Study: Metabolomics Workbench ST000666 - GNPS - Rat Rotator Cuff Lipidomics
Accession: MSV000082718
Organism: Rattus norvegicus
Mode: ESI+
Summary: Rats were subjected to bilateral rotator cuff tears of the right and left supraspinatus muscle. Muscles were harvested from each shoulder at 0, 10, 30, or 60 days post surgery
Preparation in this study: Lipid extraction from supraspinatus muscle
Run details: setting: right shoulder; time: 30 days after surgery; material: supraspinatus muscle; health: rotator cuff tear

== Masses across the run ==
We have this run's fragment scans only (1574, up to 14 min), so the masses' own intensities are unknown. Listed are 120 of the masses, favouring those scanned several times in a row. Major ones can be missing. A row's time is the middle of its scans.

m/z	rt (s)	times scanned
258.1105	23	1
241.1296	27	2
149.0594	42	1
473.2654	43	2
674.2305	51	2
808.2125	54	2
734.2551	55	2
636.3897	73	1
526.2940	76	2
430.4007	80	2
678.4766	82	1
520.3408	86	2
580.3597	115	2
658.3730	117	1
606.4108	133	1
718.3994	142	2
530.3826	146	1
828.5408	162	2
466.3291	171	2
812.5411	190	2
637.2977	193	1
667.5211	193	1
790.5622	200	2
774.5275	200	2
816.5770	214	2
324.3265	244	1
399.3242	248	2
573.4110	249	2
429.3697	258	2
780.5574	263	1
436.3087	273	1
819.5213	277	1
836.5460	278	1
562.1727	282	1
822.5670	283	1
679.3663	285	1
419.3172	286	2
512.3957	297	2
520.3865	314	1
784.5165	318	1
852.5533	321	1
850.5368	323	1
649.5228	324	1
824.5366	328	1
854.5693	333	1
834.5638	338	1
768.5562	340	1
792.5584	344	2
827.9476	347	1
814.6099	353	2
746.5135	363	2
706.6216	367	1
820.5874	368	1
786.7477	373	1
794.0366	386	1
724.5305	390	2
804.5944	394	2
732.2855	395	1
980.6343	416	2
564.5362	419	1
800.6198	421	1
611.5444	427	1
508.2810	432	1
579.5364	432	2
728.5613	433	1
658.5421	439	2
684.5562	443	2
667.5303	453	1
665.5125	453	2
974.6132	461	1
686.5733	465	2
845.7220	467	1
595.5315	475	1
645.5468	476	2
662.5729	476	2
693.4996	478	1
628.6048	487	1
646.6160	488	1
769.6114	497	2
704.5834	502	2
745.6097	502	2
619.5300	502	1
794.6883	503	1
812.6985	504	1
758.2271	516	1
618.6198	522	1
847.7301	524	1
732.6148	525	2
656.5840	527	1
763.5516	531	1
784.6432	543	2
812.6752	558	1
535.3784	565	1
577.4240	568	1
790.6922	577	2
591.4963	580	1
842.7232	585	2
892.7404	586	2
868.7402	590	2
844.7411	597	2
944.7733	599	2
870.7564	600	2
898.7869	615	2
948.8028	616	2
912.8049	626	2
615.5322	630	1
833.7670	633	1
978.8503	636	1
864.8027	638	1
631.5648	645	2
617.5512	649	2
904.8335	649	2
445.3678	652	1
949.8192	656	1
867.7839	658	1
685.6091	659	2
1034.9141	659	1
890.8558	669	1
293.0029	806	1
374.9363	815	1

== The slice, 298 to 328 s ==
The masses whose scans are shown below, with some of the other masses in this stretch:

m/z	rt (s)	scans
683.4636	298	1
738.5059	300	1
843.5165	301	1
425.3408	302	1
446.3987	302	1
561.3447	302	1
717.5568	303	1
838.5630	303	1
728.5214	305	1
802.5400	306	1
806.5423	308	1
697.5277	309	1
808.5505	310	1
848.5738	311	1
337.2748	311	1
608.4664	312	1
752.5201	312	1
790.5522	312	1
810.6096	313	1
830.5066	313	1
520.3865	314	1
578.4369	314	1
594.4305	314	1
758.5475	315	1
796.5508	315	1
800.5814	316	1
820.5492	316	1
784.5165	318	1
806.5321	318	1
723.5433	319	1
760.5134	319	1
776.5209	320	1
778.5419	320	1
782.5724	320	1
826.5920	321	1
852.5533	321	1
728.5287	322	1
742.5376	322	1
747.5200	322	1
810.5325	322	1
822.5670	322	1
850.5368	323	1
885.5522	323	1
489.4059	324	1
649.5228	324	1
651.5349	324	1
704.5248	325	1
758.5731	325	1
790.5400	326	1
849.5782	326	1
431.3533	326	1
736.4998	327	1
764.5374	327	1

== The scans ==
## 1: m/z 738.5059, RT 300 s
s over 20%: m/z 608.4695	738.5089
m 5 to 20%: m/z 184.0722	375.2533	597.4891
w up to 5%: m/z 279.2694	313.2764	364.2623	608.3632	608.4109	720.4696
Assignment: Ion formula probably C41H73NO8P+. Likely class: Glycerophospholipids.
Fragment ions: m/z 738.5089 C41H73NO8P+ (precursor); m/z 597.4891 C39H65O4+; m/z 375.2533 C23H35O4+

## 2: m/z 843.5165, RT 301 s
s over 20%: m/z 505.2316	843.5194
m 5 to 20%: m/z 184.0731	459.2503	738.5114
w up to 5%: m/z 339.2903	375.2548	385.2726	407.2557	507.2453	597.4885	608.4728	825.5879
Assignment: Likely formula C46H77O10P ([M+Na]+, ion C46H77NaO10P+). Likely class: Glycerophospholipids.
Fragment ions: m/z 843.5194 C46H77NaO10P+ (precursor); m/z 505.2316 C25H39NaO7P+; m/z 375.2548 C23H35O4+; m/z 339.2903 C21H39O3+

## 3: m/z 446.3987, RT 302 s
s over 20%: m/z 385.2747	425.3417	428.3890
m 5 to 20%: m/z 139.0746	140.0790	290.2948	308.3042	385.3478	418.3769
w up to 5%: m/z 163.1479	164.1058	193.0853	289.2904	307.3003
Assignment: Ion formula probably C29H52NO2+. A better scan would help confirm this.
Fragment ions: m/z 428.3890 C29H50NO+; m/z 385.3478 C27H45O+; m/z 163.1479 C12H19+; m/z 139.0746 C8H11O2+

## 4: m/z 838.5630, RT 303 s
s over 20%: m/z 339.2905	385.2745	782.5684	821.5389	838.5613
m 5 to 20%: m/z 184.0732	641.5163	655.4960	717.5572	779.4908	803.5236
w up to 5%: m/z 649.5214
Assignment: Elutes with scan 2, and together they fit one molecule, C46H77O10P, as [M+Na]+ there and [M+NH4]+ here. So this ion is probably C46H81NO10P+.
Fragment ions: m/z 838.5613 C46H81NO10P+ (precursor); m/z 803.5236 C46H76O9P+; m/z 782.5684 C44H81NO8P+; m/z 779.4908 C43H72O10P+; m/z 717.5572 C44H78O5P+; m/z 655.4960 C41H67O6+; m/z 385.2745 C25H37O3+; m/z 339.2905 C21H39O3+

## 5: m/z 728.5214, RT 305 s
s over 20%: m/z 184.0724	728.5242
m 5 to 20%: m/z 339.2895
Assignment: PC 32:3, C40H74NO8P, [M+H]+; phosphatidylcholine by its class-specific fragments.
Fragment ions: m/z 728.5242 C40H75NO8P+ (precursor); m/z 339.2895 C21H39O3+

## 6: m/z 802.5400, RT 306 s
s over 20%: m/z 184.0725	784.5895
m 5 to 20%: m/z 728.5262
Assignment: Ion formula probably C46H77NO8P+.

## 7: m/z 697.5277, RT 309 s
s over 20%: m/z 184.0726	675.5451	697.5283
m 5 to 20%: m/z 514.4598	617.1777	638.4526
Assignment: Composition C37H75N2NaO6P+; not identified further. This ion alone may not settle the call. Much of the strong signal is not assigned to this ion.

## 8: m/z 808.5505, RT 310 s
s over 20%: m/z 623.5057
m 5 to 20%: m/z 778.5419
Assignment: Ion formula probably C45H79NO9P+.
Fragment ions: m/z 778.5419 C44H77NO8P+

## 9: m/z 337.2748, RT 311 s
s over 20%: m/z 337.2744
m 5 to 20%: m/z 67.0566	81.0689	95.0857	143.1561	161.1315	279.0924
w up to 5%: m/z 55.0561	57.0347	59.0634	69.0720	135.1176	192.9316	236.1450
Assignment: Composition C21H37O3+; not identified further. Possibly formed in the source.

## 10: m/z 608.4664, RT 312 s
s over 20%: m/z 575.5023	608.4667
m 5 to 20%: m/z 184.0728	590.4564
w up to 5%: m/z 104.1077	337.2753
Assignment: LPC 24:0, C32H66NO7P, [M+H]+; lysophosphatidylcholine by its class-specific fragments. Branching and the place of the chain on the backbone are not determined.
Fragment ions: m/z 608.4667 C32H67NO7P+ (precursor); m/z 590.4564 C32H65NO6P+; m/z 104.1077 C5H14NO+

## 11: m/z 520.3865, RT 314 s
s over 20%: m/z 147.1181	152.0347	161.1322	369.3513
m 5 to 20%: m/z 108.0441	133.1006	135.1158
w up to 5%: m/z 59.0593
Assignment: Ion formula probably C31H54NO3S+. Likely class: Steroids and steroid derivatives.
Fragment ions: m/z 369.3513 C27H45+; m/z 161.1322 C12H17+; m/z 152.0347 C7H6NO3+; m/z 147.1181 C11H15+; m/z 133.1006 C10H13+; m/z 108.0441 C6H6NO+

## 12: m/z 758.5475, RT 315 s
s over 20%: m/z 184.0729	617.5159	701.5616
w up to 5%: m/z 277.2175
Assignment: Tentative formulas, best first: C45H77NO6P+, score 0.20.

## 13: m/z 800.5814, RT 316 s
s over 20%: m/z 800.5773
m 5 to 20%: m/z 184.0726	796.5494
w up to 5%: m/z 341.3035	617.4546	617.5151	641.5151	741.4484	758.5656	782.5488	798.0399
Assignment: Ion formula probably C44H83NO9P+.

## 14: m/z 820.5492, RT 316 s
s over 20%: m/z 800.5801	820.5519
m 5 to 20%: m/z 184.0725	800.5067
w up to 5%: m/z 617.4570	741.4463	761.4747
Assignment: Ion formula probably C46H79NO9P+.

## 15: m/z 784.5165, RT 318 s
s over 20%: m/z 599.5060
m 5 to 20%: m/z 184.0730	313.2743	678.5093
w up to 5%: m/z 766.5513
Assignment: Level 3: PS 36:4 | C42H74NO10P | [M+H]+.
Fragment ions: m/z 599.5060 C39H67O4+; m/z 313.2743 C19H37O3+

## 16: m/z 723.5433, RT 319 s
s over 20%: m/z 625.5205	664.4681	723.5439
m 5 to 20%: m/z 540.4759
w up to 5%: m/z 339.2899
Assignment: Likely formula C39H77N2O6P ([M+Na]+, ion C39H77N2NaO6P+).
Fragment ions: m/z 723.5439 C39H77N2NaO6P+ (precursor); m/z 664.4681 C36H68NNaO6P+

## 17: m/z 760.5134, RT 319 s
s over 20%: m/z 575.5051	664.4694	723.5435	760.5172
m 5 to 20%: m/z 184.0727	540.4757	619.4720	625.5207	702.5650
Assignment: Level 3: PS 34:2 | C40H74NO10P | [M+H]+.
Fragment ions: m/z 760.5172 C40H75NO10P+ (precursor); m/z 664.4694 C38H67NO6P+; m/z 619.4720 C34H68O7P+; m/z 575.5051 C37H67O4+

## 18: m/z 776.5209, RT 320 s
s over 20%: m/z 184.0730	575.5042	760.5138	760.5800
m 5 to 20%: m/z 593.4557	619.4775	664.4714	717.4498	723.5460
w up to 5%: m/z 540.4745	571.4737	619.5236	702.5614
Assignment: [M+Na]+ of PC 34:4, C42H76NO8P.
Fragment ions: m/z 717.4498 C39H67NaO8P+

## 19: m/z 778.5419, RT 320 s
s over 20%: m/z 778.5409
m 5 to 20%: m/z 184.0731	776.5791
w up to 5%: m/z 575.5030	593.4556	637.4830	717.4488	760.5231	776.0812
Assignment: [M+H]+ of PC 36:6, C44H76NO8P (rule-based lipid annotation).

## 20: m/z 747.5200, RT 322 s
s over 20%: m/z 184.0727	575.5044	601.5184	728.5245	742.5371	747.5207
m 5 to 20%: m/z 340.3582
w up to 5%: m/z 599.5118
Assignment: Likely formula C40H75O10P ([M+H]+, ion C40H76O10P+). Much of the strong signal is not assigned to this ion.

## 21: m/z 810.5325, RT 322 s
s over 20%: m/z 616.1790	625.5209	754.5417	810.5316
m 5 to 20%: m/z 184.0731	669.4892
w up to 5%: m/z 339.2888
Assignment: Fragments are those of a phosphatidylserine. Mass fits PS 38:5, C44H76NO10P, as [M+H]+.
Fragment ions: m/z 810.5316 C44H77NO10P+ (precursor); m/z 754.5417 C42H77NO8P+; m/z 339.2888 C21H39O3+

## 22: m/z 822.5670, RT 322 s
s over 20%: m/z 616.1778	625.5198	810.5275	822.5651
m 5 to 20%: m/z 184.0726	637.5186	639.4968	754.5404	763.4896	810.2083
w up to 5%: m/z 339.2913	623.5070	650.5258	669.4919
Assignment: Ion formula probably C46H81NO9P+. A better scan would help confirm this.
Fragment ions: m/z 822.5651 C46H81NO9P+ (precursor); m/z 763.4896 C43H72O9P+; m/z 754.5404 C42H77NO8P+; m/z 339.2913 C21H39O3+

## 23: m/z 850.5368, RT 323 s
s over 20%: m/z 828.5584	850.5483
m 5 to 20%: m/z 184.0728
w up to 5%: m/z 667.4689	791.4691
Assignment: Ion formula probably C48H78NNaO8P+. This ion alone may not settle the call. Much of the strong signal is not assigned to this ion.

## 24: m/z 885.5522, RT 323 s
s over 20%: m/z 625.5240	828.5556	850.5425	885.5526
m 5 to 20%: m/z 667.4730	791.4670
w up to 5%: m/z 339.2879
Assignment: Ion formula probably C47H82O13P+. A better scan would help confirm this.

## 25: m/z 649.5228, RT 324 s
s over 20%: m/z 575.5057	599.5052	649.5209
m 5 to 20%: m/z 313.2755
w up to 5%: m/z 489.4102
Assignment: Ion formula probably C43H69O4+.

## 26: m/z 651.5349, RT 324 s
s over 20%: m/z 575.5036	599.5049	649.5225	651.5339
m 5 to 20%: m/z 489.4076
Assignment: Tentative formulas, best first: C43H71O4+, score 0.74. Top candidate: [M+H]+ of C43H70O4. Assuming C43H71O4+: assigned ions: 599.5049 C39H67O4+, 575.5036 C37H67O4+, 489.4076 C35H53O+.

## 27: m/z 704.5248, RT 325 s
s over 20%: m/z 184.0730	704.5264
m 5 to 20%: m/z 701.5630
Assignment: Level 3: PC 30:1 | C38H74NO8P | [M+H]+.

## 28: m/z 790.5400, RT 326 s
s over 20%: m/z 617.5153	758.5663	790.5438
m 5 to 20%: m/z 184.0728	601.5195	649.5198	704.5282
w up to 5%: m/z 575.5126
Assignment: Ion formula probably C45H77NO8P+.

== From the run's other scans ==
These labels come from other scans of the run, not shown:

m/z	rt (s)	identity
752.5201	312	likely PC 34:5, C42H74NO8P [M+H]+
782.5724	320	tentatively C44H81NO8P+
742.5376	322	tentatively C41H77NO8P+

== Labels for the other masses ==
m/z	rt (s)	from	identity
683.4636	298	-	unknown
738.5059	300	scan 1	tentatively C41H73NO8P+
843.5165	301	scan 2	probably C46H77O10P [M+Na]+
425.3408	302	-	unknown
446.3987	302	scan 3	tentatively C29H52NO2+
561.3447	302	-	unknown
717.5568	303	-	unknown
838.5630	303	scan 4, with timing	probably [M+NH4]+ of the molecule that gives 843.5165 (C46H77O10P)
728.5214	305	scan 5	PC 32:3, C40H74NO8P [M+H]+
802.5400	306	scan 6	tentatively C46H77NO8P+
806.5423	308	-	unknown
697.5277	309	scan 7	probably C37H75N2NaO6P+ (the spectrum may be mixed)
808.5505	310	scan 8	tentatively C45H79NO9P+
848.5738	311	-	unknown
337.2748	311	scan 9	probably C21H37O3+
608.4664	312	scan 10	LPC 24:0, C32H66NO7P [M+H]+
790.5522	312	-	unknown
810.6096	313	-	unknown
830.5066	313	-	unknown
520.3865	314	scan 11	tentatively C31H54NO3S+
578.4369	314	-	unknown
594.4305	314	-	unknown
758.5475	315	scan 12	unknown
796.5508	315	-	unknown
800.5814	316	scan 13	tentatively C44H83NO9P+
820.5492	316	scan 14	tentatively C46H79NO9P+
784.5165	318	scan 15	PS 36:4, C42H74NO10P [M+H]+
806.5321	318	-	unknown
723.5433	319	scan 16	probably C39H77N2O6P [M+Na]+
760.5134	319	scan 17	PS 34:2, C40H74NO10P [M+H]+
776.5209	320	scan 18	PC 34:4, C42H76NO8P [M+Na]+
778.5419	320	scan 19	PC 36:6, C44H76NO8P [M+H]+
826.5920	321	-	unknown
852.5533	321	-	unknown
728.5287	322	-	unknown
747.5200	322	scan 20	probably C40H75O10P [M+H]+ (the spectrum may be mixed)
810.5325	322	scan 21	PS 38:5, C44H76NO10P [M+H]+
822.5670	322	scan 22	tentatively C46H81NO9P+
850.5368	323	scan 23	tentatively C48H78NNaO8P+ (the spectrum may be mixed)
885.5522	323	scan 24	tentatively C47H82O13P+
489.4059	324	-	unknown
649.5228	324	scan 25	tentatively C43H69O4+
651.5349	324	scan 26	unknown
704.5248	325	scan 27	PC 30:1, C38H74NO8P [M+H]+
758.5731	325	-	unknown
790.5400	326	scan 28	tentatively C45H77NO8P+
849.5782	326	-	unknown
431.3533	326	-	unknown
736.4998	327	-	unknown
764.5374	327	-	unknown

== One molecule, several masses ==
- At 301 s, 2 masses probably come from one molecule, C46H77O10P: 843.5165 [M+Na]+ and 838.5630 [M+NH4]+.